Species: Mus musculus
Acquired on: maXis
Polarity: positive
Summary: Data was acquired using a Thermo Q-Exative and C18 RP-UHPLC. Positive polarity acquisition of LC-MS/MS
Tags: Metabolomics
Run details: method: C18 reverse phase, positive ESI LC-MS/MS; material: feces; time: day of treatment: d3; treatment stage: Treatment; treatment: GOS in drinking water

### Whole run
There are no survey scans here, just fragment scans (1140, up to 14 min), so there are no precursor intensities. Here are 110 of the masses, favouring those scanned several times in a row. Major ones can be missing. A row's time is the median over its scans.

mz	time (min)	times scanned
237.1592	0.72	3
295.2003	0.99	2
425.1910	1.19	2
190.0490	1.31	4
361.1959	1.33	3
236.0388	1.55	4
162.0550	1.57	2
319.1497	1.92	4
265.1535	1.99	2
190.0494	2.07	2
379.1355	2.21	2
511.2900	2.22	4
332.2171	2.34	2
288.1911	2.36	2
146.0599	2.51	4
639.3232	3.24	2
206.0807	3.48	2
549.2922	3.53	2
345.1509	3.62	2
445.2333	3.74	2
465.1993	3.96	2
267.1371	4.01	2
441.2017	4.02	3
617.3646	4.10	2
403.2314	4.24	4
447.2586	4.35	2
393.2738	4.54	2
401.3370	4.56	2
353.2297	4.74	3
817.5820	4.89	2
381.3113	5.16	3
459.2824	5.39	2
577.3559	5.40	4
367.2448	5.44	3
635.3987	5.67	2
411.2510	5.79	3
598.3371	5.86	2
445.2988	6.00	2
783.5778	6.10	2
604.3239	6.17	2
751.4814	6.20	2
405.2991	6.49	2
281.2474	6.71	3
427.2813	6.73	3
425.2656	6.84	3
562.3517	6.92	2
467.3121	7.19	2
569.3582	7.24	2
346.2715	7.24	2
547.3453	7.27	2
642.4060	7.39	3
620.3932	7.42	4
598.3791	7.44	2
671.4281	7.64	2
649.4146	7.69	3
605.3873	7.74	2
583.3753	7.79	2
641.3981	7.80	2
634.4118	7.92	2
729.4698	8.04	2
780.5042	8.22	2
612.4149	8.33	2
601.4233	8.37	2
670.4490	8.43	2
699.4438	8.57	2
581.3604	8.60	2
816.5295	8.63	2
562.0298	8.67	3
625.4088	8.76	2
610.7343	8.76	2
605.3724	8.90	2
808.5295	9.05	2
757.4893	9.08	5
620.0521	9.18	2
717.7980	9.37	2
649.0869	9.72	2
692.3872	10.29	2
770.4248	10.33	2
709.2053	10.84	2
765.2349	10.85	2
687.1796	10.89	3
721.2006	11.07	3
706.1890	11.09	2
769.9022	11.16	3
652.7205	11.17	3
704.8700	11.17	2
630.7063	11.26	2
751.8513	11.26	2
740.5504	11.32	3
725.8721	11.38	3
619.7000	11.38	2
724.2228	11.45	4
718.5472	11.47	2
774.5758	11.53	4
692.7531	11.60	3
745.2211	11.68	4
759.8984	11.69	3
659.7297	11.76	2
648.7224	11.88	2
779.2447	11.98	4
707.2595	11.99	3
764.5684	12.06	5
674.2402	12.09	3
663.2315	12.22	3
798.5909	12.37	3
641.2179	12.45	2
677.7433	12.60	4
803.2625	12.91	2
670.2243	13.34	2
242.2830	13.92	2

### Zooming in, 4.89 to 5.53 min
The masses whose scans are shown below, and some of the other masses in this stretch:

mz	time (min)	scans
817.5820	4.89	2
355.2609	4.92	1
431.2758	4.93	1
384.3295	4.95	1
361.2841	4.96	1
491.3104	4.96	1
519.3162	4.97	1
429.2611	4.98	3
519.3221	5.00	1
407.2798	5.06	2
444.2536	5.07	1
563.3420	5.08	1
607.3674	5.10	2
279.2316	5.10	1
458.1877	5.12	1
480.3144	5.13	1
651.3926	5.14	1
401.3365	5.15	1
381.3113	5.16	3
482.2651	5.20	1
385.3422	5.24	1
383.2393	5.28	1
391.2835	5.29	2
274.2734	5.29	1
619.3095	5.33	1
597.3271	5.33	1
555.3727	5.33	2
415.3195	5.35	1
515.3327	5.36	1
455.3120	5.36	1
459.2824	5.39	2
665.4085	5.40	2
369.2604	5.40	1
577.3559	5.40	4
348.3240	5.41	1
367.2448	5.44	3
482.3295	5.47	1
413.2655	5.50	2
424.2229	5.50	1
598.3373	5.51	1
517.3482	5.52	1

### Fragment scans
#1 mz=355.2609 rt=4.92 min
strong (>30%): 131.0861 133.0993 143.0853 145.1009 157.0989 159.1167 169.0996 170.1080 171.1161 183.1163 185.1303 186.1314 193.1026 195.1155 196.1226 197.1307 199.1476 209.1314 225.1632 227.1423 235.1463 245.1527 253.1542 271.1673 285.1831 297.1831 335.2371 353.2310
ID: Low-mass fragments fit 159.1167 C12H15+, 145.1009 C11H13+, 143.0853 C11H11+, 131.0861 C10H11+. No formula scored well. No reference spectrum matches.

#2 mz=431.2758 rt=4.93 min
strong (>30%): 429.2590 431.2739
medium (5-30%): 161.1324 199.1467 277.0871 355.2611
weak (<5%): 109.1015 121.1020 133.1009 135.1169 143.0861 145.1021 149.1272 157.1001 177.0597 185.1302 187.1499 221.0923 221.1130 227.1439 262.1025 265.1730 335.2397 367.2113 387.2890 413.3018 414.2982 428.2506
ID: Tentative composition C24H40NaO5+.

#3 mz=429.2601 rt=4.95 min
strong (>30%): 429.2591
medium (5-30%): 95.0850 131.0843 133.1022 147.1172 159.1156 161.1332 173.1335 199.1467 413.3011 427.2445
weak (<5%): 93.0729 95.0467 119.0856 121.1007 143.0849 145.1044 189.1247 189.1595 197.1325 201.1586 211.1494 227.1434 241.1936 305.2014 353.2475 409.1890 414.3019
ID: The ion is C24H38NaO5+. Likely class: Steroids and steroid derivatives. A better scan would help confirm this.
Peak assignments: 95.0467: C4H8NaO+; 95.0850: C7H11+; 119.0856: C9H11+; 121.1007: C9H13+; 133.1022: C10H13+; 143.0849: C11H11+; 147.1172: C11H15+; 161.1332: C12H17+; 173.1335: C13H17+; 189.1247: C11H18NaO+; 197.1325: C15H17+; 211.1494: C16H19+; 227.1434: C16H19O+; 429.2591: C24H38NaO5+ precursor

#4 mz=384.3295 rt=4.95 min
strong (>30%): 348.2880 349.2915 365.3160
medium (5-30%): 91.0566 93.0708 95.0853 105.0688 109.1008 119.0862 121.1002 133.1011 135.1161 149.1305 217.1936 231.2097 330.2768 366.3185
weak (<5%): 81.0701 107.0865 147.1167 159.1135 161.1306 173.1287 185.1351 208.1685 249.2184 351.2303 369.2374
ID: Low-mass fragments fit 133.1011 C10H13+, 119.0862 C9H11+, 109.1008 C8H13+, 95.0853 C7H11+, 93.0708 C7H9+. No formula scored well. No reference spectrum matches.

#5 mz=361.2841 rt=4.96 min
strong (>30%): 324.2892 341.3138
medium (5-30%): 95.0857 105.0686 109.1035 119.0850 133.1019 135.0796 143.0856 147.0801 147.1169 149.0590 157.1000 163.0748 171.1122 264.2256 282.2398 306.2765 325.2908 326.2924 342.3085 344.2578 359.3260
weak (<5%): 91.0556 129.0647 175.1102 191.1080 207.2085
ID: The ion is C22H37N2O2+. A better scan would help confirm this. Some main peaks are unassigned, so the spectrum may be mixed.

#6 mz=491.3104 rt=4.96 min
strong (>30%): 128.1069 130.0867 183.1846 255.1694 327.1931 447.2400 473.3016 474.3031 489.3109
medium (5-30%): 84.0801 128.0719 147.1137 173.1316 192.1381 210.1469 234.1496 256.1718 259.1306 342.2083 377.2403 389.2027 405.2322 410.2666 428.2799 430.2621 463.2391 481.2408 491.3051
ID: Tentative composition C27H43N2O6+.
Peak assignments: 84.0801: C5H10N+; 128.0719: C6H10NO2+; 128.1069: C7H14NO+; 130.0867: C6H12NO2+; 147.1137: C6H15N2O2+; 173.1316: C13H17+; 183.1846: C11H23N2+; 192.1381: C12H18NO+; 234.1496: C14H20NO2+; 255.1694: C13H23N2O3+; 342.2083: C21H28NO3+; 377.2403: C21H33N2O4+; 428.2799: C26H38NO4+; 430.2621: C25H36NO5+; 473.3016: C27H41N2O5+

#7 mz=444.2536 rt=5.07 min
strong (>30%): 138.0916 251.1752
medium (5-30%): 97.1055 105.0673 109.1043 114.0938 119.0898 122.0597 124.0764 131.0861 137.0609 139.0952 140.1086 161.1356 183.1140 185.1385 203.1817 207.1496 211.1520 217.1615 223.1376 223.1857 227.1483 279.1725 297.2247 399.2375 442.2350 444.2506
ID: Low-mass fragments fit 137.0609 C8H9O2+, 131.0861 C10H11+, 124.0764 C7H10NO+. No formula scored well. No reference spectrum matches.

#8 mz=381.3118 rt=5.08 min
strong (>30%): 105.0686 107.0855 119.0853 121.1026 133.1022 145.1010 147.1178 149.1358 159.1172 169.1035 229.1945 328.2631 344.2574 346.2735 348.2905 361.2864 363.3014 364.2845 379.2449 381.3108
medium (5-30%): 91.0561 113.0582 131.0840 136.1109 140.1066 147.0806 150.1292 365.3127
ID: Tentative composition C22H41N2O3+.
Peak assignments: 105.0686: C8H9+; 107.0855: C8H11+; 119.0853: C9H11+; 133.1022: C10H13+; 136.1109: C9H14N+; 140.1066: C8H14NO+; 145.1010: C11H13+; 147.0806: C10H11O+; 147.1178: C11H15+; 159.1172: C12H15+; 328.2631: C22H34NO+; 346.2735: C22H36NO2+; 363.3014: C22H39N2O2+; 364.2845: C22H38NO3+; 381.3108: C22H41N2O3+ precursor

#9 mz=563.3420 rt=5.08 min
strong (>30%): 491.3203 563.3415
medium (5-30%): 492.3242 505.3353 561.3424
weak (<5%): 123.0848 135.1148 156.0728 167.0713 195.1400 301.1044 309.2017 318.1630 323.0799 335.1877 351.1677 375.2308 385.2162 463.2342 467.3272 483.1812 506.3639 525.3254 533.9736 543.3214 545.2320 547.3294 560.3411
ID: Tentative composition C27H48N4NaO7+.
Peak assignments: 167.0713: C9H11O3+; 318.1630: C11H25N3NaO6+; 351.1677: C16H23N4O5+; 563.3415: C27H48N4NaO7+ precursor

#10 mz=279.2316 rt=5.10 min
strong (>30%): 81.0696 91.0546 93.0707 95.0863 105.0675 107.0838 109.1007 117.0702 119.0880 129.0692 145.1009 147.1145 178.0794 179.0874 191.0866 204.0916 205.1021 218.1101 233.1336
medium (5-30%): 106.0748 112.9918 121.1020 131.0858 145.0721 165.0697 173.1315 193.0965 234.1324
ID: Tentative composition C18H31O2+. Some main peaks are unassigned, so the spectrum may be mixed.

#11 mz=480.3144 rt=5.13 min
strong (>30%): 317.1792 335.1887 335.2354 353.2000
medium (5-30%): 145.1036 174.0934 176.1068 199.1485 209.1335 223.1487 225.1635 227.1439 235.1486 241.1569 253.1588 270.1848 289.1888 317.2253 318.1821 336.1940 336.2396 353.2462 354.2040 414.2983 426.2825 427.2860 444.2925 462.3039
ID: [M+H]+ of C27H45NO4S, probably CSCCNC(=O)CCC(C)C1CCC2C3C(=O)CC4CC(O)CCC4(C)C3CC(O)C12C. Likely class: Steroids and steroid derivatives.
Structure candidates for C27H45NO4S [M+H]+, most likely first: CSCCNC(=O)CCC(C)C1CCC2C3C(=O)CC4CC(O)CCC4(C)C3CC(O)C12C, p=73%; other, p=27%
Peak assignments: 145.1036: C8H17S+; 174.0934: C8H16NOS+ (piece *C(C)CCC(=O)NCCSC); 176.1068: C11H14NO+; 199.1485: C15H19+; 209.1335: C16H17+; 223.1487: C17H19+; 225.1635: C17H21+; 227.1439: C16H19O+; 235.1486: C18H19+; 241.1569: C17H21O+; 253.1588: C18H21O+; 270.1848: C18H24NO+; 317.1792: C16H29O4S+; 317.2253: C24H29+; 335.2354: C24H31O+; 353.2462: C24H33O2+; 414.2983: C26H40NO3+; 426.2825: C27H40NOS+; 444.2925: C27H42NO2S+; 462.3039: C27H44NO3S+

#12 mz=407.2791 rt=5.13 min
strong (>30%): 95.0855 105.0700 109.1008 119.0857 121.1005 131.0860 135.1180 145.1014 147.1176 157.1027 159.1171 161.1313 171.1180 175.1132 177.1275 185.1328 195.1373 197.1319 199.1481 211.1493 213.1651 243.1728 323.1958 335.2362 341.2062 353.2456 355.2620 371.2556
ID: C24H39O5+; most likely C24H38O5 as [M+H]+. No structure assigned. Likely class: Steroids and steroid derivatives.
Peak assignments: 95.0855: C7H11+; 105.0700: C8H9+; 109.1008: C8H13+; 119.0857: C9H11+; 121.1005: C9H13+; 131.0860: C10H11+; 135.1180: C10H15+; 145.1014: C11H13+; 147.1176: C11H15+; 159.1171: C12H15+; 161.1313: C12H17+; 171.1180: C13H15+; 177.1275: C12H17O+; 185.1328: C14H17+; 195.1373: C12H19O2+; 197.1319: C15H17+; 199.1481: C15H19+; 211.1493: C16H19+; 213.1651: C16H21+; 243.1728: C17H23O+; 335.2362: C24H31O+; 353.2456: C24H33O2+; 371.2556: C24H35O3+

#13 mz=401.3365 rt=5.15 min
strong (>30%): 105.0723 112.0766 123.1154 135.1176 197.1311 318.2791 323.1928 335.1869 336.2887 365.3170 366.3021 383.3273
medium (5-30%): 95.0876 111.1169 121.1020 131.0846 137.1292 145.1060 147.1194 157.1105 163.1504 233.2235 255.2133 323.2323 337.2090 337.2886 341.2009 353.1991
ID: Losses from the precursor: H2O to 383.3273, 2 H2O to 365.3170. Low-mass fragments fit 135.1176 C10H15+, 121.1020 C9H13+, 112.0766 C6H10NO+, 111.1169 C8H15+. No formula scored well. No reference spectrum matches.

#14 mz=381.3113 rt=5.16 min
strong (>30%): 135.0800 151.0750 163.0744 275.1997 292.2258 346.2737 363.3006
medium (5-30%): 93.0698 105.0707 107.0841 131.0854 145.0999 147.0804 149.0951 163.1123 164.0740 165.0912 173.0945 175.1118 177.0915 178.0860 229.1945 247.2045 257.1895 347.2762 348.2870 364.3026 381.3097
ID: Tentative composition C22H41N2O3+.
Peak assignments: 93.0698: C7H9+; 105.0707: C8H9+; 131.0854: C10H11+; 135.0800: C9H11O+; 145.0999: C11H13+; 147.0804: C10H11O+; 149.0951: C10H13O+; 151.0750: C9H11O2+; 163.0744: C10H11O2+; 163.1123: C11H15O+; 165.0912: C10H13O2+; 175.1118: C12H15O+; 177.0915: C11H13O2+; 178.0860: C10H12NO2+; 247.2045: C17H27O+; 292.2258: C18H30NO2+; 346.2737: C22H36NO2+; 363.3006: C22H39N2O2+; 381.3097: C22H41N2O3+ precursor

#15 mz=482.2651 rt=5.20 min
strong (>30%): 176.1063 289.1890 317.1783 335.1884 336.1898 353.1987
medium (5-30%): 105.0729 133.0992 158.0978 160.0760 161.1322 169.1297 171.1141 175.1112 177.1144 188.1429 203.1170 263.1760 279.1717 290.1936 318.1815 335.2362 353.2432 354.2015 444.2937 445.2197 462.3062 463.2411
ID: Low-mass fragments fit 161.1322 C12H17+. No formula scored well. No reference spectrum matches.

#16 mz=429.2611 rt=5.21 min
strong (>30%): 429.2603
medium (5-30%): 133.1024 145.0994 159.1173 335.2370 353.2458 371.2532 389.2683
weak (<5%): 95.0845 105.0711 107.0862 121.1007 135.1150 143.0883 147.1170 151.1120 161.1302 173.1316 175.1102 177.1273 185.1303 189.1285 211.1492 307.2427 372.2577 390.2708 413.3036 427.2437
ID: Comes out with scan 12, and the two masses fit one molecule, C24H38O5, as [M+H]+ there and [M+Na]+ here. Tentatively CC(CCC(=O)O)C1CCC2C3C(=O)C(O)C4CC(O)CCC4(C)C3CCC12C or a related isomer (C24H38O5, [M+Na]+). Likely class: Steroids and steroid derivatives.
Peak assignments: 95.0845: C7H11+; 105.0711: C8H9+; 107.0862: C8H11+; 121.1007: C9H13+; 133.1024: C10H13+; 147.1170: C11H15+; 151.1120: C10H15O+; 159.1173: C12H15+; 173.1316: C13H17+; 175.1102: C10H16NaO+; 177.1273: C12H17O+; 189.1285: C13H17O+; 211.1492: C16H19+; 307.2427: C23H31+; 371.2532: C22H36NaO3+; 429.2603: C24H38NaO5+ precursor

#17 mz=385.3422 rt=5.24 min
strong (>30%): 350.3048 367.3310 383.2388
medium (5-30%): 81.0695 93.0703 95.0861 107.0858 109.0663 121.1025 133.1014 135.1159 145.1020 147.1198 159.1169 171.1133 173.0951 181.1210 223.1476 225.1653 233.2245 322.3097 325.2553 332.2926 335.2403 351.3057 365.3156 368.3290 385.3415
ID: Tentative composition C22H45N2O3+.
Peak assignments: 81.0695: C6H9+; 93.0703: C7H9+; 95.0861: C7H11+; 107.0858: C8H11+; 121.1025: C9H13+; 133.1014: C10H13+; 135.1159: C10H15+; 145.1020: C11H13+; 159.1169: C12H15+; 171.1133: C8H15N2O2+; 173.0951: C12H13O+; 181.1210: C11H17O2+; 322.3097: C21H40NO+; 332.2926: C22H38NO+; 350.3048: C22H40NO2+; 367.3310: C22H43N2O2+; 385.3415: C22H45N2O3+ precursor

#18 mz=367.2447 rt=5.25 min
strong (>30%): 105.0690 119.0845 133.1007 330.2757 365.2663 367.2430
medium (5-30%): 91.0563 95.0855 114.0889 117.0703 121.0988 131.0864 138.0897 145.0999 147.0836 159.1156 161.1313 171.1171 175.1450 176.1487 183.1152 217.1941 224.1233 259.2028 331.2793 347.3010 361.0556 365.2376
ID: Low-mass fragments fit 171.1171 C13H15+, 131.0864 C10H11+, 117.0703 C9H9+, 95.0855 C7H11+. No formula scored well. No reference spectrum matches.

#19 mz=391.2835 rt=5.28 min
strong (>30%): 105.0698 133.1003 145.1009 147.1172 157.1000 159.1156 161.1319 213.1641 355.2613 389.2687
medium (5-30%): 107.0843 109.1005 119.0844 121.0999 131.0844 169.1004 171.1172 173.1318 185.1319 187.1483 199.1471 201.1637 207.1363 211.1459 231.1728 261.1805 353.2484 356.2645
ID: The ion is C24H39O4+. Likely class: Steroids and steroid derivatives.
Peak assignments: 105.0698: C8H9+; 107.0843: C8H11+; 109.1005: C8H13+; 119.0844: C9H11+; 121.0999: C9H13+; 131.0844: C10H11+; 133.1003: C10H13+; 145.1009: C11H13+; 147.1172: C11H15+; 157.1000: C12H13+; 159.1156: C12H15+; 161.1319: C12H17+; 169.1004: C13H13+; 171.1172: C13H15+; 173.1318: C13H17+; 185.1319: C14H17+; 187.1483: C14H19+; 199.1471: C15H19+; 201.1637: C15H21+; 207.1363: C13H19O2+; 213.1641: C16H21+; 231.1728: C16H23O+; 355.2613: C24H35O2+

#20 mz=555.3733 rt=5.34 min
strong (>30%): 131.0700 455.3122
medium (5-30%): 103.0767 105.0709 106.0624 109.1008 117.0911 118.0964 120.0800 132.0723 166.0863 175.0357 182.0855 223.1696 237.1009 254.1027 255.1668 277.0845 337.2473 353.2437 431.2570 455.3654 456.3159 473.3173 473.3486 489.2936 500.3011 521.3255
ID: Tentative composition C40H47N2+. Another ion of the same compound would help confirm this. Some main peaks are unassigned, so the spectrum may be mixed.

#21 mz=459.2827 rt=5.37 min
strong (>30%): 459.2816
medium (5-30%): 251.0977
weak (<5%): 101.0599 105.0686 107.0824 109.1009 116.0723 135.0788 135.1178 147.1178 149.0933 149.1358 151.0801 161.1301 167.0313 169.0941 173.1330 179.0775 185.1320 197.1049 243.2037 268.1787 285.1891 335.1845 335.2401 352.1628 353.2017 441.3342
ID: Tentative composition C24H40N2NaO5+. Another ion of the same compound would help confirm this.
Peak assignments: 101.0599: C5H9O2+; 109.1009: C8H13+; 135.0788: C7H12NaO+; 135.1178: C10H15+; 147.1178: C11H15+; 167.0313: C6H8NaO4+; 169.0941: C6H14N2NaO2+; 173.1330: C13H17+; 185.1320: C14H17+; 197.1049: C11H14N2Na+; 353.2017: C16H30N2NaO5+; 459.2816: C24H40N2NaO5+ precursor

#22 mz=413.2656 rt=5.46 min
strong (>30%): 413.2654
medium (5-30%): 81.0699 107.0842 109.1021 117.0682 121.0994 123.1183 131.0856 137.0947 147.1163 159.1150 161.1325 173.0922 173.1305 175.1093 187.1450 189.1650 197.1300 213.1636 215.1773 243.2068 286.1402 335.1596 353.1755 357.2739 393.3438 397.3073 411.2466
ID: C24H38NaO4+; most likely C24H38O4 as [M+Na]+. No structure assigned. Likely class: Steroids and steroid derivatives.
Peak assignments: 81.0699: C6H9+; 109.1021: C8H13+; 131.0856: C10H11+; 147.1163: C11H15+; 161.1325: C12H17+; 173.0922: C10H14NaO+; 175.1093: C10H16NaO+; 189.1650: C14H21+; 213.1636: C16H21+; 357.2739: C22H38NaO2+; 413.2654: C24H38NaO4+ precursor

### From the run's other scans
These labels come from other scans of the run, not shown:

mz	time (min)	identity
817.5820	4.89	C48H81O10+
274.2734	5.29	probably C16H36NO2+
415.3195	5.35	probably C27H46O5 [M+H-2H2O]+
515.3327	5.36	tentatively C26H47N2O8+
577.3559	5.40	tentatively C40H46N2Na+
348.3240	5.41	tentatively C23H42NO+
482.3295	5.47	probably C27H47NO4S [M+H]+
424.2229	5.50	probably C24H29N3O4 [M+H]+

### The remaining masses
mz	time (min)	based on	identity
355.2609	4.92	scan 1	no label
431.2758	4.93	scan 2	tentatively C24H40NaO5+
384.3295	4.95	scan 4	no label
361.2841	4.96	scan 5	probably C22H37N2O2+ (the spectrum may be mixed)
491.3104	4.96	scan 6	tentatively C27H43N2O6+
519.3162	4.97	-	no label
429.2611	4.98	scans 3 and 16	tentatively CC(CCC(=O)O)C1CCC2C3C(=O)C(O)C4CC(O)CCC4(C)C3CCC12C or an isomer, C24H38O5 [M+Na]+
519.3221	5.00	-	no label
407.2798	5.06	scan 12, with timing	probably [M+H]+ of the molecule that gives 429.2611 (C24H38O5)
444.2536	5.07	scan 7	no label
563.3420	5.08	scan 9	tentatively C27H48N4NaO7+
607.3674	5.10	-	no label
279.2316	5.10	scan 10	tentatively C18H31O2+ (the spectrum may be mixed)
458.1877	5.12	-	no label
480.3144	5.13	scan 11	likely CSCCNC(=O)CCC(C)C1CCC2C3C(=O)CC4CC(O)CCC4(C)C3CC(O)C12C, C27H45NO4S [M+H]+
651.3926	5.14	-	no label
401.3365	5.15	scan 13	no label
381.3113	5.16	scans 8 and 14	tentatively C22H41N2O3+
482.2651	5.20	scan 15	no label
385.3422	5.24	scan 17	tentatively C22H45N2O3+
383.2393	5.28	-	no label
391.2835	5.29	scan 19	C24H39O4+
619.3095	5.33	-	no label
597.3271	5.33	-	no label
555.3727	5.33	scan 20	tentatively C40H47N2+ (the spectrum may be mixed)
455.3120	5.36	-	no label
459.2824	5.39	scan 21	tentatively C24H40N2NaO5+
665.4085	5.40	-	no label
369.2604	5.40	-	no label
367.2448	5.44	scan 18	no label
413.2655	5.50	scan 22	probably C24H38O4 [M+Na]+
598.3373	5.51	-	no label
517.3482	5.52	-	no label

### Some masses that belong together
- At 4.98 min, 2 masses probably come from one molecule, tentatively CC(CCC(=O)O)C1CCC2C3C(=O)C(O)C4CC(O)CCC4(C)C3CCC12C or an isomer (C24H38O5): 429.2611 [M+Na]+ and 407.2798 [M+H]+.